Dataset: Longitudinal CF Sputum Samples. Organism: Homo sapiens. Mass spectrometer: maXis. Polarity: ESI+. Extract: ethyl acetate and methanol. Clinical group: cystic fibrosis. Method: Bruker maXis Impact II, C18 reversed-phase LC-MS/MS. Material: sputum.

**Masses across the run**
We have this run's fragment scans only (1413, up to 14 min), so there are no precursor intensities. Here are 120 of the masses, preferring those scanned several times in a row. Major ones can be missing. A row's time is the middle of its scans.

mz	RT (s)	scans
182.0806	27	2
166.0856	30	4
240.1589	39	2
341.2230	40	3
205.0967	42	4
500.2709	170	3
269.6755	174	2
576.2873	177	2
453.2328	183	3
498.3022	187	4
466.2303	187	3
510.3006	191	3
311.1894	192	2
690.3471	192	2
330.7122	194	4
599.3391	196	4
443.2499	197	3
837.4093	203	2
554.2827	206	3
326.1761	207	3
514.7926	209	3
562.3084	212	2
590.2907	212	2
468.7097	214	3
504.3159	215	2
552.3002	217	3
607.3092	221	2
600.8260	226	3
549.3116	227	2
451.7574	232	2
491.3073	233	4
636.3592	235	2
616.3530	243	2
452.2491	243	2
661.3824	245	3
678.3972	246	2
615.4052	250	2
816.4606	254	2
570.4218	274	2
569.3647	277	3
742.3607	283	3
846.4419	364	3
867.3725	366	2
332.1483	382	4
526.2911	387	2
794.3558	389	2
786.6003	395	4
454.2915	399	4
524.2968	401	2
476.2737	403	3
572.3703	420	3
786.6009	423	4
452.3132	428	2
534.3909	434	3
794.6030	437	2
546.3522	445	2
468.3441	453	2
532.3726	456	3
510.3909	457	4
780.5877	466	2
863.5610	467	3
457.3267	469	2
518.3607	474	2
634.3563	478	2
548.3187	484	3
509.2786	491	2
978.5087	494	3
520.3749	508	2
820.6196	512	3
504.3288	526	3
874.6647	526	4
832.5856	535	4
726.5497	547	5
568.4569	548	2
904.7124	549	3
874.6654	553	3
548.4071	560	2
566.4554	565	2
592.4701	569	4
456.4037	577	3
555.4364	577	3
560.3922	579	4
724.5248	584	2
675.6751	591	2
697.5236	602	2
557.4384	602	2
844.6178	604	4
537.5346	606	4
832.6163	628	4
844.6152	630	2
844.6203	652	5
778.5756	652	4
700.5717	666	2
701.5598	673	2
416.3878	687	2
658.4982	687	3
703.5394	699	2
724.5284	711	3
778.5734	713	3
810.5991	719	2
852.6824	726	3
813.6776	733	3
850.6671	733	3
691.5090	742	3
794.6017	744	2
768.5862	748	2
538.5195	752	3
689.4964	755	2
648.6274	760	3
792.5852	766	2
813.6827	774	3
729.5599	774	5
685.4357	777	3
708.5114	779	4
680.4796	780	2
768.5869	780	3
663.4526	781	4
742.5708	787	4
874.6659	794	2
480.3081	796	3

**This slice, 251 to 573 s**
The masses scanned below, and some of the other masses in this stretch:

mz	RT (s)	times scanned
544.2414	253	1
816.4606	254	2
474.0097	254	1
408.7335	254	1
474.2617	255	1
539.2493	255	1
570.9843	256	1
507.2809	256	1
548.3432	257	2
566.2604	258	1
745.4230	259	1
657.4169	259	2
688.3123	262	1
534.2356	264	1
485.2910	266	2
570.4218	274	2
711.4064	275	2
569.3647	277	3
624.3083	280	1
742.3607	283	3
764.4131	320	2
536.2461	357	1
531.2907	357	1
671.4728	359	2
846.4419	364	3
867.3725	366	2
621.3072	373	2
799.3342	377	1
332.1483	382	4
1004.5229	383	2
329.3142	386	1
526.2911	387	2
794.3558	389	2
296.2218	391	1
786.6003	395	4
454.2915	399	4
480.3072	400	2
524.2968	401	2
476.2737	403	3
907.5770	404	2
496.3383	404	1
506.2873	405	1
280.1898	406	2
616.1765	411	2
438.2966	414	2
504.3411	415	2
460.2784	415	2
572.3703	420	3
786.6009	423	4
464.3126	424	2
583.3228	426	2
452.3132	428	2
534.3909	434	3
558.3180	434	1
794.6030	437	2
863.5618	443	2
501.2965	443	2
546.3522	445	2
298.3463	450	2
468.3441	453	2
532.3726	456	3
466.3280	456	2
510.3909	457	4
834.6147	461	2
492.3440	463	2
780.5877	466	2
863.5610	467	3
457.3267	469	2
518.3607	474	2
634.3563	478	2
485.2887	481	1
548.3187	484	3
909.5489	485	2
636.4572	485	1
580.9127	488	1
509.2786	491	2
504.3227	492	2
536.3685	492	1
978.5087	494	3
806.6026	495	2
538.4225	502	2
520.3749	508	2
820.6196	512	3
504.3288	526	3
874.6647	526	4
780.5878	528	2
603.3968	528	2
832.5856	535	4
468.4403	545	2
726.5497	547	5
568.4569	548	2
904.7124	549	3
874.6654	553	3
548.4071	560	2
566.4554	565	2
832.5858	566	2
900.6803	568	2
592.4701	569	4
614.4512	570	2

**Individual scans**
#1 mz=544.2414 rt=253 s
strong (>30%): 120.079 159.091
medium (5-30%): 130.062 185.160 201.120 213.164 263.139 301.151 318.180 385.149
Best ion formula, uncertain: C26H34N5O8+. This scan alone may not settle the call.
Fragment ions:
- m/z 385.149 C19H21N4O5+
- m/z 318.180 C17H24N3O3+
- m/z 263.139 C17H17N3+•
- m/z 159.091 C10H11N2+
- m/z 120.079 C8H10N+

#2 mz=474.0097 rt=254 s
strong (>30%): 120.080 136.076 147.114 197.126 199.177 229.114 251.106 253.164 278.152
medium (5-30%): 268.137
Small ions: 120.080 C8H10N+. No confident formula. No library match.

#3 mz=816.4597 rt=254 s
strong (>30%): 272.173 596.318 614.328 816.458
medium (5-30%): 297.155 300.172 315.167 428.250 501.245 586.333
Best ion formula, uncertain: C39H62N9O10+.

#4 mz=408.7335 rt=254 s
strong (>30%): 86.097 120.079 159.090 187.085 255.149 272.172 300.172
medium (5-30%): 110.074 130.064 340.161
Small ions: 130.064 C9H8N+, 86.097 C5H12N+. No confident formula. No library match.

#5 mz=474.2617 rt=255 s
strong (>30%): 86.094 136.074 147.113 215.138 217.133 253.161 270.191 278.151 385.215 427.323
No confident formula. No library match.

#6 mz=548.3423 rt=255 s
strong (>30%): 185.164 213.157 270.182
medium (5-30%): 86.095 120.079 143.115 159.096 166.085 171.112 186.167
Best ion formula, uncertain: C28H46N5O6+. This scan alone may not settle the call.
Fragment ions:
- m/z 185.164 C10H21N2O+
- m/z 171.112 C8H15N2O2+
- m/z 166.085 C9H12NO2+
- m/z 120.079 C8H10N+

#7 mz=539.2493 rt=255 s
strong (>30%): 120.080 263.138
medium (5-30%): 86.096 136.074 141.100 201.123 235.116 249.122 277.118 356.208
Best ion formula, uncertain: C28H35N4O7+.
Fragment ions:
- m/z 356.208 C21H28N2O3+•
- m/z 277.118 C17H15N3O+•
- m/z 263.138 C14H19N2O3+
- m/z 249.122 C13H17N2O3+
- m/z 235.116 C10H19O6+
- m/z 201.123 C9H17N2O3+
- m/z 136.074 C6H8N4+•
- m/z 120.080 C8H10N+
- m/z 86.096 C5H12N+

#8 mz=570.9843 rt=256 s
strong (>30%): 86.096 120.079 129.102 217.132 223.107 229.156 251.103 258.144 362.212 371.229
Small ions: 86.096 C5H12N+. No confident formula. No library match.

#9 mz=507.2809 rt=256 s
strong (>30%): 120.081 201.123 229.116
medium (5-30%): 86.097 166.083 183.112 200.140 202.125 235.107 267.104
Ion C25H39N4O7+, likely [M+H]+ of C25H38N4O7; structure open.
Fragment ions:
- m/z 235.107 C12H15N2O3+
- m/z 201.123 C9H17N2O3+
- m/z 183.112 C9H15N2O2+
- m/z 120.081 C8H10N+
Structure candidates for C25H38N4O7 [M+H]+, most likely first:
- CC(C)CC(NC(=O)C(NC(=O)C(N)CCC(=O)O)C(C)C)C(=O)NC(Cc1ccccc1)C(=O)O: 17%
- CCC(C)C(NC(=O)C(NC(=O)C(N)CCC(=O)O)C(C)C)C(=O)NC(Cc1ccccc1)C(=O)O (in silico): 3%
- something else: 80%

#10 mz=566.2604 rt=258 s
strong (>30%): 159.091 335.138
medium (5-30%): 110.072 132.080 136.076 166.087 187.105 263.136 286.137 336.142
Best ion formula, uncertain: C29H36N5O7+. Likely class: Polypeptides.
Fragment ions:
- m/z 335.138 C20H19N2O3+
- m/z 286.137 C12H20N3O5+
- m/z 159.091 C10H11N2+
- m/z 132.080 C9H10N+

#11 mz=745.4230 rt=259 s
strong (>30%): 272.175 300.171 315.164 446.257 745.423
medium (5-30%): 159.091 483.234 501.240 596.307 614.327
Best ion formula, uncertain: C36H57N8O9+.
Fragment ions:
- m/z 745.423 C36H57N8O9+ precursor
- m/z 446.257 C19H36N5O7+
- m/z 300.171 C19H24O3+•
- m/z 272.175 C16H22N3O+
- m/z 159.091 C10H11N2+

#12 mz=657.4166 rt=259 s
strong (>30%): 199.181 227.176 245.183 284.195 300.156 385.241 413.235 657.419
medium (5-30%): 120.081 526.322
Ion C31H57N6O9+, likely [M+H]+ of C31H56N6O9; structure open.
Fragment ions:
- m/z 657.419 C31H57N6O9+ precursor
- m/z 284.195 C14H26N3O3+
- m/z 120.081 C8H10N+

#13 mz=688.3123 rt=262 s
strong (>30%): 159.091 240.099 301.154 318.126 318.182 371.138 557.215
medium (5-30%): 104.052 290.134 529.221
Small ions: 159.091 C10H11N2+. No confident formula. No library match.

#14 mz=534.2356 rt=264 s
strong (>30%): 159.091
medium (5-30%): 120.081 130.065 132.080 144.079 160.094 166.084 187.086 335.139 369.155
Ion C28H32N5O6+, likely [M+H]+ of C28H31N5O6; structure open.
Fragment ions:
- m/z 335.139 C20H19N2O3+
- m/z 187.086 C11H11N2O+
- m/z 166.084 C7H10N4O+•
- m/z 159.091 C10H11N2+
- m/z 144.079 C10H10N+
- m/z 132.080 C9H10N+
- m/z 130.065 C9H8N+
Structure candidates for C28H31N5O6 [M+H]+, most likely first:
- CC(NC(=O)C1CCC(=O)N1)C(=O)NC(Cc1c[nH]c2ccccc12)C(=O)NC(Cc1ccccc1)C(=O)O (in silico): 17%
- something else: 83%

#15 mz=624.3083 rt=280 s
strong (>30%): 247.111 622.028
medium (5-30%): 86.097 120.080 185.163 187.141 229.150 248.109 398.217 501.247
Small ions: 120.080 C8H10N+. No confident formula. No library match.

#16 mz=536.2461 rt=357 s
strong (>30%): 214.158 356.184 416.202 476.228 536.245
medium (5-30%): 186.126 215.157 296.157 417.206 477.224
Precursor loses C6H12O6 to 356.184. No confident formula. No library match.

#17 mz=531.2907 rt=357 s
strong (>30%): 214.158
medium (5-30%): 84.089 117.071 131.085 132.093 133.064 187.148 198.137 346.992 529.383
Small ions: 131.085 C10H11+. No confident formula. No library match.

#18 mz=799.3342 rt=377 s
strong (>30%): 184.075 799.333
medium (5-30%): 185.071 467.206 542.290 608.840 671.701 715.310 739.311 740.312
Precursor loses C2H4O2 to 739.311. No confident formula. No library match.

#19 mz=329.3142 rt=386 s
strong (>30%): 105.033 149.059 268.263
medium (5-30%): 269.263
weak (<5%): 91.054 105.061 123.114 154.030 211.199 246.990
Best ion formula, uncertain: C19H41N2O2+.

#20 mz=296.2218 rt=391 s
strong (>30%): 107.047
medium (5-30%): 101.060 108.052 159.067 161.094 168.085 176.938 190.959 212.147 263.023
Best ion formula, uncertain: C17H30NO3+. This scan alone may not settle the call. Some main peaks are unassigned, so the spectrum may be mixed.

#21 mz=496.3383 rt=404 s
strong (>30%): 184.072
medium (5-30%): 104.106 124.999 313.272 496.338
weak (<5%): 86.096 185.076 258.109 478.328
[M+H]+ of LPC 16:0, C24H50NO7P (rule-based lipid annotation). Branching and the place of the chain on the backbone are not determined.
Fragment ions:
- m/z 496.338 C24H51NO7P+ precursor
- m/z 478.328 C24H49NO6P+ loss of H2O
- m/z 313.272 C19H37O3+
- m/z 124.999 C2H6O4P+
- m/z 104.106 C5H14NO+

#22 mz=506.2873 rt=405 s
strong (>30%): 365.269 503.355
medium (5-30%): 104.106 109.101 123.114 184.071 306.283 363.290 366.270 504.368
The ion is C24H45NO8P+. Likely class: Glycerophospholipids.
Fragment ions:
- m/z 109.101 C8H13+
- m/z 104.106 C5H14NO+

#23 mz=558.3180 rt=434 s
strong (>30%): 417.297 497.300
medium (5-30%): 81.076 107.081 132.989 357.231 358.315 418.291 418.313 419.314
The ion is C28H49NO8P+. Likely class: Glycerophospholipids.
Fragment ions:
- m/z 497.300 C27H46O6P+ loss of CH3NO2
- m/z 419.314 C26H43O4+
- m/z 418.291 C25H40NO4+
- m/z 417.297 C26H41O4+

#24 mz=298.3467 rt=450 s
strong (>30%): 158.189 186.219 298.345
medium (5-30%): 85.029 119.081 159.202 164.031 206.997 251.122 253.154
Best ion formula, uncertain: C20H44N+. This scan alone may not settle the call.

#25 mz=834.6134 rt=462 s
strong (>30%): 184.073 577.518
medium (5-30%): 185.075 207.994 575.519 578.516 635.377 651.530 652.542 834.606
Best ion formula, uncertain: C47H90KNO6P+. This ion alone may not settle the call.

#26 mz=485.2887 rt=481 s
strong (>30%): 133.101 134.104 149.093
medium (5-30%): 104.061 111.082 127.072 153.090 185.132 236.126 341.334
Best structure, with high confidence: CCCc1ccc(C2OC(C(O)CO)C3OC(c4ccc(CCC)cc4)OC(CCC)C3O2)cc1 (C29H40O6, [M+H]+). Likely class: Benzene and substituted derivatives.
Fragment ions:
- m/z 185.132 C14H17+
- m/z 153.090 C9H13O2+
- m/z 133.101 C10H13+
- m/z 104.061 C8H8+•
Structure candidates for C29H40O6 [M+H]+, most likely first:
- CCCc1ccc(C2OC(C(O)CO)C3OC(c4ccc(CCC)cc4)OC(CCC)C3O2)cc1: 95%
- something else: 5%

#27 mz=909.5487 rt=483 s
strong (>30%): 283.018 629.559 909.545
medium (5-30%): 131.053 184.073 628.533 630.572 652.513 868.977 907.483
Ion C47H83NaO13P+, likely [M+Na]+ of C47H83O13P; structure open. Likely class: Glycerophospholipids. This scan alone may not settle the call.
Fragment ions:
- m/z 630.572 C45H74O+•
- m/z 283.018 C6H13NaO9P+

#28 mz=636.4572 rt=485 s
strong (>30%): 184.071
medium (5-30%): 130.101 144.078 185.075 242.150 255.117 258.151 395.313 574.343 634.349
PC 25:0, C33H66NO8P, [M+H]+; phosphatidylcholine by its class-specific fragments.
Fragment ions:
- m/z 395.313 C24H43O4+
- m/z 242.150 C9H25NO4P+

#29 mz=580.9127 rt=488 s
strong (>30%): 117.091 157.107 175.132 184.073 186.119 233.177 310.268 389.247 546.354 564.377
Small ions: 157.107 C6H13N4O+, 117.091 C6H13O2+. No confident formula. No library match.

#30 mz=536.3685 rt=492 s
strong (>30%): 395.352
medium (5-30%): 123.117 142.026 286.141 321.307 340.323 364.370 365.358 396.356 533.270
The ion is C27H55NO7P+. Likely class: Glycerophospholipids.
Fragment ions:
- m/z 395.352 C25H47O3+
- m/z 286.141 C10H25NO6P+
- m/z 142.026 C2H9NO4P+
- m/z 123.117 C9H15+

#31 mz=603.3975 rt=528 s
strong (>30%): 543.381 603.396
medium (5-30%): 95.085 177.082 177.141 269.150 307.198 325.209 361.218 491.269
Small ions: 95.085 C7H11+. No confident formula. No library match.

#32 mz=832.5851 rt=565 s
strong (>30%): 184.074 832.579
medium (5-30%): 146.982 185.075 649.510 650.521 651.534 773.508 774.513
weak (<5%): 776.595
Best ion formula, uncertain: C46H84NNaO8P+.

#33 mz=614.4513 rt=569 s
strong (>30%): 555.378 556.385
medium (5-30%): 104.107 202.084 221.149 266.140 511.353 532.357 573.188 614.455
Best ion formula, uncertain: C32H66NNaO6P+.

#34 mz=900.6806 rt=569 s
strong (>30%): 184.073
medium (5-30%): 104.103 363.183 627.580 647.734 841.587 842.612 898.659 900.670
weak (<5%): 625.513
A weak lead: PC O-46:8, C54H94NO7P, [M+H]+.

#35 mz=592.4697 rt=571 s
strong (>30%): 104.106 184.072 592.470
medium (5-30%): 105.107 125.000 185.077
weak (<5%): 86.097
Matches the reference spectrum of LPC O-24:1: C32H66NO6P, ion [M+H]+. Class: ether lysophosphatidylcholine.
Fragment ions:
- m/z 592.470 C32H67NO6P+ precursor
- m/z 125.000 C2H6O4P+
- m/z 104.106 C5H14NO+
- m/z 86.097 C5H12N+

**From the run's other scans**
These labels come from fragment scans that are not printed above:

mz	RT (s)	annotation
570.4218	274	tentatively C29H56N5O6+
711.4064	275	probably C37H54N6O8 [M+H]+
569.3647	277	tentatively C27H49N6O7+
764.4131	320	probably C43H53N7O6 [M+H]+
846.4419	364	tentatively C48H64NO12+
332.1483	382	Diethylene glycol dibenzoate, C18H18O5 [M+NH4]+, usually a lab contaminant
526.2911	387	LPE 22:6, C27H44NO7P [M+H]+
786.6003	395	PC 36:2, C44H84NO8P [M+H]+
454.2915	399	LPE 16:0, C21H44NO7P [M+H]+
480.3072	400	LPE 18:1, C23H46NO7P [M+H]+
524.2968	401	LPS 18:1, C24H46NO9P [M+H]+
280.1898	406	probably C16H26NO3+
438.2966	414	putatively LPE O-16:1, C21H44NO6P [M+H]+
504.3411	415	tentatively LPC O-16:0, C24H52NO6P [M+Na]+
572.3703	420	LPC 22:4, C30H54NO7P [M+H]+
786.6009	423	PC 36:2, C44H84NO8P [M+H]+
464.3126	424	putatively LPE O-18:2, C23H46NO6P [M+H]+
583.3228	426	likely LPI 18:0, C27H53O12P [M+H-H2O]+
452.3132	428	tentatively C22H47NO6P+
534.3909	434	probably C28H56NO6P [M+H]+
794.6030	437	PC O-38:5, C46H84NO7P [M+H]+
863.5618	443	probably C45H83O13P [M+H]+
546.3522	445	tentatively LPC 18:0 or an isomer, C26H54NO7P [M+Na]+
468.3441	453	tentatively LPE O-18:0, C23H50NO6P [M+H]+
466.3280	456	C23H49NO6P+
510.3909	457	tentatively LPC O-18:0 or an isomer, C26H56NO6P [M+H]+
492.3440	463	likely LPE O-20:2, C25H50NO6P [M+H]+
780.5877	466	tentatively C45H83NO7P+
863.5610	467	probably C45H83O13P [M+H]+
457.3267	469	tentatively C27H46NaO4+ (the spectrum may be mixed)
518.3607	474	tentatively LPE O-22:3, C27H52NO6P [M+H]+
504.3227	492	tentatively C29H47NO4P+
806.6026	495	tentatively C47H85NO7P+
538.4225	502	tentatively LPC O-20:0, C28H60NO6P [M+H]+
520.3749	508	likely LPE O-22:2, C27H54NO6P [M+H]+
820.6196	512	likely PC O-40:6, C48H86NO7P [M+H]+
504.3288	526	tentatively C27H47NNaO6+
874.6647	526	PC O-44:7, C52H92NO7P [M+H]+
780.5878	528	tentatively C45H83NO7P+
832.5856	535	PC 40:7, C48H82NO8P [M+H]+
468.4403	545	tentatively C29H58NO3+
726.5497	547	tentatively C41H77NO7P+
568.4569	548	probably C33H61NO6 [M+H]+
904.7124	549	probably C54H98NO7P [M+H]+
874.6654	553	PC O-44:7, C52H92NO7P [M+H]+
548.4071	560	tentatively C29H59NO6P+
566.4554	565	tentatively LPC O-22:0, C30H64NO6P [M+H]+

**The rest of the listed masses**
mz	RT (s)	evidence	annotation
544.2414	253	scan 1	tentatively C26H34N5O8+
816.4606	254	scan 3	tentatively C39H62N9O10+
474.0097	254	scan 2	unknown
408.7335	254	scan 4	unknown
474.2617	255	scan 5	unknown
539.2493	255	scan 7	tentatively C28H35N4O7+
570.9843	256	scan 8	unknown
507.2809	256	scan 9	probably C25H38N4O7 [M+H]+
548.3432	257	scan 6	tentatively C28H46N5O6+
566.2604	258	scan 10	tentatively C29H36N5O7+
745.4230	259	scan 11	tentatively C36H57N8O9+
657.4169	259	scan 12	probably C31H56N6O9 [M+H]+
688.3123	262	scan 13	unknown
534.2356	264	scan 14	probably C28H31N5O6 [M+H]+
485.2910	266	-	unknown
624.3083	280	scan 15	unknown
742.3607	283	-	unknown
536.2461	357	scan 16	unknown
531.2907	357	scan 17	unknown
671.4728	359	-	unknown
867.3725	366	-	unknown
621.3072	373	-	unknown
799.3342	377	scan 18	unknown
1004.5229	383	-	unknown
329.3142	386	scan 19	tentatively C19H41N2O2+
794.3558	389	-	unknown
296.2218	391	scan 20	tentatively C17H30NO3+ (the spectrum may be mixed)
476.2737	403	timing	probably [M+Na]+ of the molecule that gives 454.2915 (LPE 16:0)
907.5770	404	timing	probably [2M+H]+ of the molecule that gives 454.2915 (LPE 16:0)
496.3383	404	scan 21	LPC 16:0, C24H50NO7P [M+H]+
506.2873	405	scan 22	C24H45NO8P+
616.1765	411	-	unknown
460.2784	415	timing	probably [M+Na]+ of the molecule that gives 438.2966 (putatively LPE O-16:1)
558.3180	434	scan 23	C28H49NO8P+
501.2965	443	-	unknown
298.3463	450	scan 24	tentatively C20H44N+
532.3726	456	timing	probably [M+Na]+ of the molecule that gives 510.3909 (tentatively LPC O-18:0 or an isomer)
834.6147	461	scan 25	tentatively C47H90KNO6P+
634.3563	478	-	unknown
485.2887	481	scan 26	CCCc1ccc(C2OC(C(O)CO)C3OC(c4ccc(CCC)cc4)OC(CCC)C3O2)cc1, C29H40O6 [M+H]+
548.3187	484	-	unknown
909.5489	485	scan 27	probably C47H83O13P [M+Na]+
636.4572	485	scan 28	PC 25:0, C33H66NO8P [M+H]+
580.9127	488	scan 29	unknown
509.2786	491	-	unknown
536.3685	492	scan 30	C27H55NO7P+
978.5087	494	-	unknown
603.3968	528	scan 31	unknown
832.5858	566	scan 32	tentatively C46H84NNaO8P+
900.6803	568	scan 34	tentatively PC O-46:8, C54H94NO7P [M+H]+
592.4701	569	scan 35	putatively LPC O-24:1, C32H66NO6P [M+H]+
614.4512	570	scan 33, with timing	probably [M+Na]+ of the molecule that gives 592.4701 (putatively LPC O-24:1)

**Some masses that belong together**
- At 399 s, 3 masses probably come from one molecule, LPE 16:0 (C21H44NO7P): 454.2915 [M+H]+, 476.2737 [M+Na]+ and 907.5770 [2M+H]+.
- At 414 s, 2 masses probably come from one molecule, putatively LPE O-16:1 (C21H44NO6P): 438.2966 [M+H]+ and 460.2784 [M+Na]+.
- At 457 s, 2 masses probably come from one molecule, tentatively LPC O-18:0 or an isomer (C26H56NO6P): 510.3909 [M+H]+ and 532.3726 [M+Na]+.
- At 569 s, 2 masses probably come from one molecule, putatively LPC O-24:1 (C32H66NO6P): 592.4701 [M+H]+ and 614.4512 [M+Na]+.